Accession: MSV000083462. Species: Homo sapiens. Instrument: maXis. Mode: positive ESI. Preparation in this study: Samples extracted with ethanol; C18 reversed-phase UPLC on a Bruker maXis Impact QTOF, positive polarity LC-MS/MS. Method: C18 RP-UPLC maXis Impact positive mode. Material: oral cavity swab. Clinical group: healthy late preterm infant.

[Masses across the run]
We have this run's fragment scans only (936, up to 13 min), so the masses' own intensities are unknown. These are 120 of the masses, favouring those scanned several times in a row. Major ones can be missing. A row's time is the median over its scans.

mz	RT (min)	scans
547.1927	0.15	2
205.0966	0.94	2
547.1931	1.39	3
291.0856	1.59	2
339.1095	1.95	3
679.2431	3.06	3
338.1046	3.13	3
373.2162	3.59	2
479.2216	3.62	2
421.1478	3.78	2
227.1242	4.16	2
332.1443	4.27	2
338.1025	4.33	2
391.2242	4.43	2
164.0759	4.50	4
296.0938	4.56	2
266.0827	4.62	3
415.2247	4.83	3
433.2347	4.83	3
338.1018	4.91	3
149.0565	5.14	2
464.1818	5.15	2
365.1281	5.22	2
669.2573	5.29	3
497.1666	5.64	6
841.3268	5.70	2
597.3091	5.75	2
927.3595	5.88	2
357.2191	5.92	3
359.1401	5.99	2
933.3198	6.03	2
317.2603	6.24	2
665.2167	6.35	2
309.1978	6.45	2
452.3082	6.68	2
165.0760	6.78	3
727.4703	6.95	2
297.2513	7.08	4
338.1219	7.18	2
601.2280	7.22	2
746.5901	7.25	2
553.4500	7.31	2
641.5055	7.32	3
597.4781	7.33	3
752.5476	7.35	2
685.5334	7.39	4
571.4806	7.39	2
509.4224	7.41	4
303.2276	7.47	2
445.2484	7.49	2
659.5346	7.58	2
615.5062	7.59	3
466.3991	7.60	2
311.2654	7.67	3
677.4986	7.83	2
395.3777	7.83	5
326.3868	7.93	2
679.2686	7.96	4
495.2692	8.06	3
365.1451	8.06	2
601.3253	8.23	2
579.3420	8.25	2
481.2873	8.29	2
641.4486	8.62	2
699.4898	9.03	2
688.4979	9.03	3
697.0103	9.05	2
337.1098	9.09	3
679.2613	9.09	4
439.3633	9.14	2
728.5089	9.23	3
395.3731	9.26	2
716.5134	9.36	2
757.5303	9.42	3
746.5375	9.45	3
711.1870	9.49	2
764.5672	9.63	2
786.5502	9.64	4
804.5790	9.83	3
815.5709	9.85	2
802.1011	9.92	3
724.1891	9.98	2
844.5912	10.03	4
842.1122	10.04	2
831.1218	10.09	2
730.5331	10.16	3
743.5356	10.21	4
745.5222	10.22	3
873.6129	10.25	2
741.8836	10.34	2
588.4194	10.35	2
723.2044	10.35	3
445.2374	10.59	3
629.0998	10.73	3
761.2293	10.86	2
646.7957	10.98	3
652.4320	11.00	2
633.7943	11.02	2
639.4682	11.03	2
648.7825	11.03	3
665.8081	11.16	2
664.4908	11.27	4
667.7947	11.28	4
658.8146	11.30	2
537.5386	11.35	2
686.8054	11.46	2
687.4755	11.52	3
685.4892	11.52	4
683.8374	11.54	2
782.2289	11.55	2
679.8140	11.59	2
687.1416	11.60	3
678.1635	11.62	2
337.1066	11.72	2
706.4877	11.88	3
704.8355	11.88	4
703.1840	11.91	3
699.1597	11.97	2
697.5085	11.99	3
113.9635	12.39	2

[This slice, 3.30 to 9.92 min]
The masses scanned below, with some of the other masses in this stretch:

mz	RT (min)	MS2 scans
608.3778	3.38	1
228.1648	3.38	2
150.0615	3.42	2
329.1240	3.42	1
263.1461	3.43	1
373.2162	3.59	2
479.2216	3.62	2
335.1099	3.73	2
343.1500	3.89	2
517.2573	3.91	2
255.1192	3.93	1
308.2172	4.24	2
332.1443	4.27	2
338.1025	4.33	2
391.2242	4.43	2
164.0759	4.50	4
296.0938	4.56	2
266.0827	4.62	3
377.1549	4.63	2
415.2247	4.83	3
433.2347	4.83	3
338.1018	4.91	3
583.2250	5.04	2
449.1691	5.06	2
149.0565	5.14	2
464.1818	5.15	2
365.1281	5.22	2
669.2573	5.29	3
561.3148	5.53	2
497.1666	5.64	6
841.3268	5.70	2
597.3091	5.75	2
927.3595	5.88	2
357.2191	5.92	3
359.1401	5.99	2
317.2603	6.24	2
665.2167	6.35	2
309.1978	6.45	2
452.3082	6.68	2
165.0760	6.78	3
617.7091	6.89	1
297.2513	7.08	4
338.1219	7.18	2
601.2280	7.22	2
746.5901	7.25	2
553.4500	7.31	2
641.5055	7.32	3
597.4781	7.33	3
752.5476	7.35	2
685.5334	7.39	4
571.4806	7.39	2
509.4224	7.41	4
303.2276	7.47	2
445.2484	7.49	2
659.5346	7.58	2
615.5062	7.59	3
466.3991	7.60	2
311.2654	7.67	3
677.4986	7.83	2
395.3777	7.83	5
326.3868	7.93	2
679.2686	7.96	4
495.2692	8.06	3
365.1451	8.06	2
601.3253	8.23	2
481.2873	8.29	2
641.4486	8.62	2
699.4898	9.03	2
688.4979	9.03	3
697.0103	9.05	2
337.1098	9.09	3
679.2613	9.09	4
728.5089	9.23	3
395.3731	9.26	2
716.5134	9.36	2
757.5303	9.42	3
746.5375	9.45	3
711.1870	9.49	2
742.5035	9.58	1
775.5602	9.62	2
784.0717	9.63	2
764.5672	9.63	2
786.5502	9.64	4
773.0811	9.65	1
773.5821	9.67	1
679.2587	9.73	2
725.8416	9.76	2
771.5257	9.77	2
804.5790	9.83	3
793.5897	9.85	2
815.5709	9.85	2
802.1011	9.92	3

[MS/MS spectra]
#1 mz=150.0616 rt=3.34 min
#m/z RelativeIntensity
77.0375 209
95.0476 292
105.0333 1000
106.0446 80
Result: Best ion formula, uncertain: C9H9O2+. What was isolated is the M+1 isotope of that ion.

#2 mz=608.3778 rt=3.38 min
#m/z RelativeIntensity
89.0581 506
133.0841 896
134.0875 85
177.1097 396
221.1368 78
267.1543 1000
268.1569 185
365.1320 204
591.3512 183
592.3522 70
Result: Composition C26H58NO14+; not identified further. Likely class: Organooxygen compounds.
Peak assignments:
591.3512: C26H55O14+ loss of NH3
221.1368: C10H21O5+
177.1097: C8H17O4+
133.0841: C6H13O3+
89.0581: C4H9O2+

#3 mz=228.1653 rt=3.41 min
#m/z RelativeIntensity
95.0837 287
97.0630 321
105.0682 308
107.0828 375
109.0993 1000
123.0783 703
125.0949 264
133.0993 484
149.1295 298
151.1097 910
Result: Likely formula C13H22O3 ([M+H]+, ion C13H23O3+). What was isolated is the M+1 isotope of that ion.

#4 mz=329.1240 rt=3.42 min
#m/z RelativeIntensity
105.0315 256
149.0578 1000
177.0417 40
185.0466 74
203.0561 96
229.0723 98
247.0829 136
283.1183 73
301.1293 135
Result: Mass differences fit CO to 301.1293, C6H12O6 to 149.0578. Ranked ion formulas (unconfirmed): C16H17N4O4+ 0.44. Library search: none.

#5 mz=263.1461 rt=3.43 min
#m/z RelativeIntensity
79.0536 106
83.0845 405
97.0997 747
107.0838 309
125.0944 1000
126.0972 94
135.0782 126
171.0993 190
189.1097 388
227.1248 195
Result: Probably MG 9:1;O2, C12H22O6, as [M+H]+.
Peak assignments:
227.1248: C12H19O4+ loss of 2 H2O
189.1097: C9H17O4+ loss of C3H6O2
171.0993: C9H15O3+ loss of C3H8O3
135.0782: C9H11O+
125.0944: C8H13O+ loss of C4H10O5
107.0838: C8H11+
97.0997: C7H13+ loss of C5H10O6
83.0845: C6H11+ loss of C6H12O6
79.0536: C6H7+

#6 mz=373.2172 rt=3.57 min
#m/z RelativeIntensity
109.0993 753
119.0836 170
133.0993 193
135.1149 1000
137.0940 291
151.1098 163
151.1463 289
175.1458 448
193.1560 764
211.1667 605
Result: Ranked ion formulas (unconfirmed): C26H29O2+ 0.52. Under C26H29O2+: fragment formulas: 193.1560 C13H21O+, 175.1458 C13H19+, 151.1463 C11H19+, 151.1098 C10H15O+, 137.0940 C9H13O+, 135.1149 C10H15+, 133.0993 C10H13+, 119.0836 C9H11+, 109.0993 C8H13+. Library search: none.

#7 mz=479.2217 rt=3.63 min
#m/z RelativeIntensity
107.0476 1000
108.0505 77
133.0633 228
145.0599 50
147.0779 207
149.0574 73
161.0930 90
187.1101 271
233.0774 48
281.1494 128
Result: [M+H]+ of C25H34O9; a weak lead is OCC1OC(OC(CCc2ccc(O)cc2)CC(O)CCc2ccc(O)cc2)C(O)C(O)C1O or something close to it.
Ranked candidates for C25H34O9 [M+H]+:
OCC1OC(OC(CCc2ccc(O)cc2)CC(O)CCc2ccc(O)cc2)C(O)C(O)C1O: 0.24
not listed: 0.76
Peak assignments:
281.1494: C19H21O2+ loss of C6H14O7
233.0774: C13H13O4+
187.1101: C13H15O+
149.0574: C9H9O2+
147.0779: C10H11O+
133.0633: C9H9O+
107.0476: C7H7O+

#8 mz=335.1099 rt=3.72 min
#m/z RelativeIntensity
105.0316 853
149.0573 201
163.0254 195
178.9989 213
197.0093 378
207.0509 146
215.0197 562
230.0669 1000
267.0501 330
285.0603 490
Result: Reads as metal adduct ion.

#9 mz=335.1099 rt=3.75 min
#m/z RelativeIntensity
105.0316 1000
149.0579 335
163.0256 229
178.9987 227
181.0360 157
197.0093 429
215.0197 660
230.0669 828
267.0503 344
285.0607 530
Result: Reads as metal adduct ion.

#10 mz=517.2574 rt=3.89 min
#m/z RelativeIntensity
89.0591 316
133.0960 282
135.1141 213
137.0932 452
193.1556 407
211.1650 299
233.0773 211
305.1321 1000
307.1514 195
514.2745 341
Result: Best ion formula, uncertain: C25H39O11+. What was isolated is the M+2 isotope of that ion.

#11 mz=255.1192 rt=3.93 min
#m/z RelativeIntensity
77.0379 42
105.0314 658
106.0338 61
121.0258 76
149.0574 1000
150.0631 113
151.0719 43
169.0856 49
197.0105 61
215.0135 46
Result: Likely 2-[2-(2-hydroxyethoxy)ethoxy]ethyl benzoate, O=C(OCCOCCOCCO)c1ccccc1 (C13H18O5, [M+H]+). Likely class: Benzene and substituted derivatives.
Ranked candidates for C13H18O5 [M+H]+:
2-[2-(2-hydroxyethoxy)ethoxy]ethyl benzoate, O=C(OCCOCCOCCO)c1ccccc1: 0.77
not listed: 0.23
Peak assignments:
169.0856: C9H13O3+ loss of C4H6O2
149.0574: C9H9O2+ (piece *CCOC(=O)c1ccccc1)
105.0314: C7H5O+ benzoyl
77.0379: C6H5+ phenyl

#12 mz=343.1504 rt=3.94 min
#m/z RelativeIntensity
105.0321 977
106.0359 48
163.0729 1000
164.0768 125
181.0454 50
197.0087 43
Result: [M+H]+ of C20H22O5; best candidate, uncertain: Di(propylene glycol) dibenzoate, CC(COCC(C)OC(=O)c1ccccc1)OC(=O)c1ccccc1. Likely class: Benzene and substituted derivatives.
Ranked candidates for C20H22O5 [M+H]+:
Di(propylene glycol) dibenzoate, CC(COCC(C)OC(=O)c1ccccc1)OC(=O)c1ccccc1: 0.58
2-(2-benzoyloxypropoxy)propyl benzoate, CC(COC(=O)c1ccccc1)OCC(C)OC(=O)c1ccccc1: 0.11
3-(3-benzoyloxypropoxy)propyl benzoate, O=C(OCCCOCCCOC(=O)c1ccccc1)c1ccccc1: 0.10
2-(1-benzoyloxypropan-2-yloxy)propyl benzoate, CC(COC(=O)c1ccccc1)OC(C)COC(=O)c1ccccc1: 0.09
not listed: 0.12
Peak assignments:
163.0729: C10H11O2+ loss of C10H12O3
105.0321: C7H5O+

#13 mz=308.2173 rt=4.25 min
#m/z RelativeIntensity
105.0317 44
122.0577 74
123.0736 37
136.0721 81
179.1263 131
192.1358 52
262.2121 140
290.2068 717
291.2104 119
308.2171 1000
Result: Mass differences fit H2O to 290.2068, CH2O2 to 262.2121. Formula: undetermined. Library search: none.

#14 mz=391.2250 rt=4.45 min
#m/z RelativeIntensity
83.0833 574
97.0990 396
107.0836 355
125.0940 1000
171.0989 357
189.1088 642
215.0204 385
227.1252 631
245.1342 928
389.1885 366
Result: [M+H]+ of C20H32F2O5; probably Lubiprostone, CCCCC(F)(F)C1(O)CCC2C(CC(=O)C2CCCCCCC(=O)O)O1 or a near isomer. A better scan would help confirm this.
Ranked candidates for C20H32F2O5 [M+H]+:
Lubiprostone, CCCCC(F)(F)C1(O)CCC2C(CC(=O)C2CCCCCCC(=O)O)O1: 0.10
not listed: 0.90
Peak assignments:
245.1342: C13H19F2O2+ loss of C7H14O3
189.1088: C10H15F2O+
125.0940: C8H13O+
107.0836: C8H11+
97.0990: C7H13+
83.0833: C6H11+

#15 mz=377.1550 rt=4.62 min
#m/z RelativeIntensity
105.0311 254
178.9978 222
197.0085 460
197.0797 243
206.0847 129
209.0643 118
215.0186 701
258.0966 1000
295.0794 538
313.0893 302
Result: Ranked ion formulas (unconfirmed): C15H25N2O9+ 0.33. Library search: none.

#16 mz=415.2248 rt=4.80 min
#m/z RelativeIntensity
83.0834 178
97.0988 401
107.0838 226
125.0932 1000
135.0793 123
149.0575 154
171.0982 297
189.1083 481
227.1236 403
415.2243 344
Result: Low-mass fragments fit 97.0988 C7H13+, 83.0834 C6H11+. Formula: undetermined. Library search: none.

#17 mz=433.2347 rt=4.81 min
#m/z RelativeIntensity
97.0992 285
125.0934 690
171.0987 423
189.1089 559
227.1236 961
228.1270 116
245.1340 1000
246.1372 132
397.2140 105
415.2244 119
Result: Mass differences fit H2O to 415.2244, 2 H2O to 397.2140. Low-mass fragments fit 97.0992 C7H13+. Formula: undetermined. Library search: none.

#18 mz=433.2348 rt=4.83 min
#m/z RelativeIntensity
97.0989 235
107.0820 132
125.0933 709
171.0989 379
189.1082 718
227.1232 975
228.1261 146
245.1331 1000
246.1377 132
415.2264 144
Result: Low-mass fragments fit 97.0989 C7H13+. Formula: undetermined. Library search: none.

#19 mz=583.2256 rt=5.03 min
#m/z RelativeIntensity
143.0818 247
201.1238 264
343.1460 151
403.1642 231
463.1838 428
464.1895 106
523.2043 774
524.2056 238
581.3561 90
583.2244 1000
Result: Mass differences fit C2H4O2 to 523.2043, C6H12O6 to 403.1642. Formula: undetermined. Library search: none.

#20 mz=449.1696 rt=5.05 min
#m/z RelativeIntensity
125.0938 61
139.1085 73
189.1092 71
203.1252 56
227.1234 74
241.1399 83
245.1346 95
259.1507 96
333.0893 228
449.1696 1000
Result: Formula: undetermined. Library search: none.

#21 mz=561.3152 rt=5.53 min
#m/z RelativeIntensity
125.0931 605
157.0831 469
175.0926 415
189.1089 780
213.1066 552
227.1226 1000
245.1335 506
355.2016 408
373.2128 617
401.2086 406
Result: Ranked ion formulas (unconfirmed): C25H45N4O10+ 0.11. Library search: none.

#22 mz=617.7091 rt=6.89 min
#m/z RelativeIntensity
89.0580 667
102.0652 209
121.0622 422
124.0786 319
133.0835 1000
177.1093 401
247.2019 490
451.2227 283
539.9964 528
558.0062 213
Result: Low-mass fragments fit 89.0580 C4H9O2+. Formula: undetermined. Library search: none.

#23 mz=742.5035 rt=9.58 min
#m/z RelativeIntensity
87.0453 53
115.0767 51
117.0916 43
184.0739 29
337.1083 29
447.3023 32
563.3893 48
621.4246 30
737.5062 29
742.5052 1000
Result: Low-mass fragments fit 115.0767 C6H11O2+, 87.0453 C4H7O2+. Ranked ion formulas (unconfirmed): C40H73NO9P+ 0.20. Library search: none.

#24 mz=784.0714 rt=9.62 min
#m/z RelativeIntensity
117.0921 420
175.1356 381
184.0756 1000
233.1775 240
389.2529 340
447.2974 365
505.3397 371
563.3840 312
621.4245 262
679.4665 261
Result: Low-mass fragments fit 117.0921 C6H13O2+. Formula: undetermined. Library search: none.

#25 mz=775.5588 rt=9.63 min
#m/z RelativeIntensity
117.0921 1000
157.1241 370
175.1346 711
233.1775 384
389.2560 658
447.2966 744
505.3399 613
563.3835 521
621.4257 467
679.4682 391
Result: Low-mass fragments fit 117.0921 C6H13O2+. Formula: undetermined. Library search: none.

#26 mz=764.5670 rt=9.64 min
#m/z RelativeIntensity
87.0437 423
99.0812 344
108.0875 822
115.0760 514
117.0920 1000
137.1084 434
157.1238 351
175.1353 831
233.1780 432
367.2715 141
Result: A weak lead: PC O-36:6, C44H78NO7P, [M+H]+. A better scan would help confirm this.
Peak assignments:
117.0920: C6H13O2+
115.0760: C6H11O2+
99.0812: C6H11O+
87.0437: C4H7O2+

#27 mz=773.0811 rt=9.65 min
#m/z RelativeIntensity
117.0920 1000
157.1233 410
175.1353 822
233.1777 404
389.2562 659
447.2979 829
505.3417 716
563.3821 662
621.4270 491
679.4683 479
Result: Low-mass fragments fit 157.1233 C9H17O2+, 117.0920 C6H13O2+. Formula: undetermined. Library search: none.

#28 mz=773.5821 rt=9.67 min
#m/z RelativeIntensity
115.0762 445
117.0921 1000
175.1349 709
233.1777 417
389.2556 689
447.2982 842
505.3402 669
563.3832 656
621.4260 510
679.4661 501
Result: Low-mass fragments fit 117.0921 C6H13O2+. Formula: undetermined. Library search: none.

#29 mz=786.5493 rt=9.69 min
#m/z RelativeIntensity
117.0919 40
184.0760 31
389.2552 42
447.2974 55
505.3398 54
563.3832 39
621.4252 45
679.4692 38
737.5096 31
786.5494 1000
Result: Appears at about the same time as scan 26, and the two masses fit one molecule, C44H78NO7P, as [M+H]+ there and [M+Na]+ here. From this scan alone: Formula: undetermined. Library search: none.

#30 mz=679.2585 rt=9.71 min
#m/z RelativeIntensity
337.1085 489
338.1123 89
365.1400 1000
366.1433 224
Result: Ranked ion formulas (unconfirmed): C33H43O15+ 0.30. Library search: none.

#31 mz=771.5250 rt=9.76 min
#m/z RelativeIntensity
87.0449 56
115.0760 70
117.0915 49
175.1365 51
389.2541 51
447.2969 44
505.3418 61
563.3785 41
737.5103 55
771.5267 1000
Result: Low-mass fragments fit 87.0449 C4H7O2+. Formula: undetermined. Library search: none.

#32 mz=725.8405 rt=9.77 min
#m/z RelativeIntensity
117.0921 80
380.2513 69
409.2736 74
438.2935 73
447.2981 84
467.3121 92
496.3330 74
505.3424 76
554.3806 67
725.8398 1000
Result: Low-mass fragments fit 117.0921 C6H13O2+. Formula: undetermined. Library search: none.

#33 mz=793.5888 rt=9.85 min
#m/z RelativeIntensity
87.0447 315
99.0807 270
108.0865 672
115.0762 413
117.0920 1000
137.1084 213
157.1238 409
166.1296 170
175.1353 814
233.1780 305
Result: Low-mass fragments fit 137.1084 C8H13N2+, 87.0447 C4H7O2+. Formula: undetermined. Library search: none.

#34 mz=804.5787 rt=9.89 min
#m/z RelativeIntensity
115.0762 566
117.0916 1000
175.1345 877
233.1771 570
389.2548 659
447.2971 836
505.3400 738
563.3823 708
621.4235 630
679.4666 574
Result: Formula: undetermined. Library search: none.

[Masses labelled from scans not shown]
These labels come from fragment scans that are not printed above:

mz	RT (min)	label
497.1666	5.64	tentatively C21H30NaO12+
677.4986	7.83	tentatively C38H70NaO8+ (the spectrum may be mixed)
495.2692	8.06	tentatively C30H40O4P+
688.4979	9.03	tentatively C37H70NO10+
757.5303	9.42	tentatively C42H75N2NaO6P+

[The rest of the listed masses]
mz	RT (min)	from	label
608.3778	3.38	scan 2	C26H58NO14+
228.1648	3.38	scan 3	perhaps an isotope peak of C13H23O3+
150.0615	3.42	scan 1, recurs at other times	perhaps an isotope peak of C9H9O2+ (perhaps background, or a peak's tail)
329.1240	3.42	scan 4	unknown
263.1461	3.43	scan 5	likely MG 9:1;O2, C12H22O6 [M+H]+
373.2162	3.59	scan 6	unknown
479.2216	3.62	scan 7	tentatively OCC1OC(OC(CCc2ccc(O)cc2)CC(O)CCc2ccc(O)cc2)C(O)C(O)C1O or an isomer, C25H34O9 [M+H]+
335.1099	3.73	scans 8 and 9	probably a metal adduct ion
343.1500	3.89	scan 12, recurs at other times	tentatively Di(propylene glycol) dibenzoate, C20H22O5 [M+H]+, usually a lab contaminant (perhaps background, or a peak's tail)
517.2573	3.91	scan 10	perhaps an isotope peak of C25H39O11+
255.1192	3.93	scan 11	likely 2-[2-(2-hydroxyethoxy)ethoxy]ethyl benzoate, C13H18O5 [M+H]+, usually a lab contaminant
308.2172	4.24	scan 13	unknown
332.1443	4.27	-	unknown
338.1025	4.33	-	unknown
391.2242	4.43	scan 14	likely Lubiprostone or an isomer, C20H32F2O5 [M+H]+
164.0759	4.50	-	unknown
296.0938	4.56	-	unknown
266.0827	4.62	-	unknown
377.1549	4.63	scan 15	unknown
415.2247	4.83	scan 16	unknown
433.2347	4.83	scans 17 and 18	unknown
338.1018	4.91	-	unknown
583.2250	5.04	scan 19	unknown
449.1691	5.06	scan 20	unknown
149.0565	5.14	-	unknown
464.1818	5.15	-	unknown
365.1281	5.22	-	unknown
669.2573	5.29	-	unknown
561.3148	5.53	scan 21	unknown
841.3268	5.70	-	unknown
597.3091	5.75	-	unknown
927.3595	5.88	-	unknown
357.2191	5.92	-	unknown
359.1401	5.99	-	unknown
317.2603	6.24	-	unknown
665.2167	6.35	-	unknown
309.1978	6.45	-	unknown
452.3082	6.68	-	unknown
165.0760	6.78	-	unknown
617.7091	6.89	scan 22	unknown
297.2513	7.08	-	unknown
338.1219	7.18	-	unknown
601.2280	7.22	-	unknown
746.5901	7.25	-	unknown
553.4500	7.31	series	probably an ethoxylated polymer, in a series with steps of C2H4O
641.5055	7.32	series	probably an ethoxylated polymer, in a series with steps of C2H4O
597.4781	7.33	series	probably an ethoxylated polymer, in a series with steps of C2H4O
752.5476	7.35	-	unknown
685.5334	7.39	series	probably an ethoxylated polymer, in a series with steps of C2H4O
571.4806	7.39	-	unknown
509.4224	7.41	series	probably an ethoxylated polymer, in a series with steps of C2H4O
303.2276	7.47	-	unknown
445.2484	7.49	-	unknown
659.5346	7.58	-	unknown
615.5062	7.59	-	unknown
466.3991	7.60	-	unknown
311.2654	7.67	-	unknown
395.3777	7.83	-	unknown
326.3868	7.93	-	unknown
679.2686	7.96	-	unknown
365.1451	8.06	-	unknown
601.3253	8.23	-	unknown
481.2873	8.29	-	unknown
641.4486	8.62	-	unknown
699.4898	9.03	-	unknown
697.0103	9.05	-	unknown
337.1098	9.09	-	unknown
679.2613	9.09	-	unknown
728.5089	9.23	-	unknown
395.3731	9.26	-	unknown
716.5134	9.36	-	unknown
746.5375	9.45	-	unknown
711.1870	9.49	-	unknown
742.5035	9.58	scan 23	unknown
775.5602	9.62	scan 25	unknown
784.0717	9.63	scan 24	unknown
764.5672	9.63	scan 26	tentatively PC O-36:6, C44H78NO7P [M+H]+
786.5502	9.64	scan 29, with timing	probably [M+Na]+ of the molecule that gives 764.5672 (tentatively PC O-36:6)
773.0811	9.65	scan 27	unknown
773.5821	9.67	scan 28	unknown
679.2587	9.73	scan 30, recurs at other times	unknown (perhaps background, or a peak's tail)
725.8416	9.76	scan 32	unknown
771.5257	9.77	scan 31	unknown
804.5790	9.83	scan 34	unknown
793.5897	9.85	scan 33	unknown
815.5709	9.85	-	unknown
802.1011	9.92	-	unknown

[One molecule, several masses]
- At 9.63 min, 2 masses probably come from one molecule, tentatively PC O-36:6 (C44H78NO7P): 764.5672 [M+H]+ and 786.5502 [M+Na]+.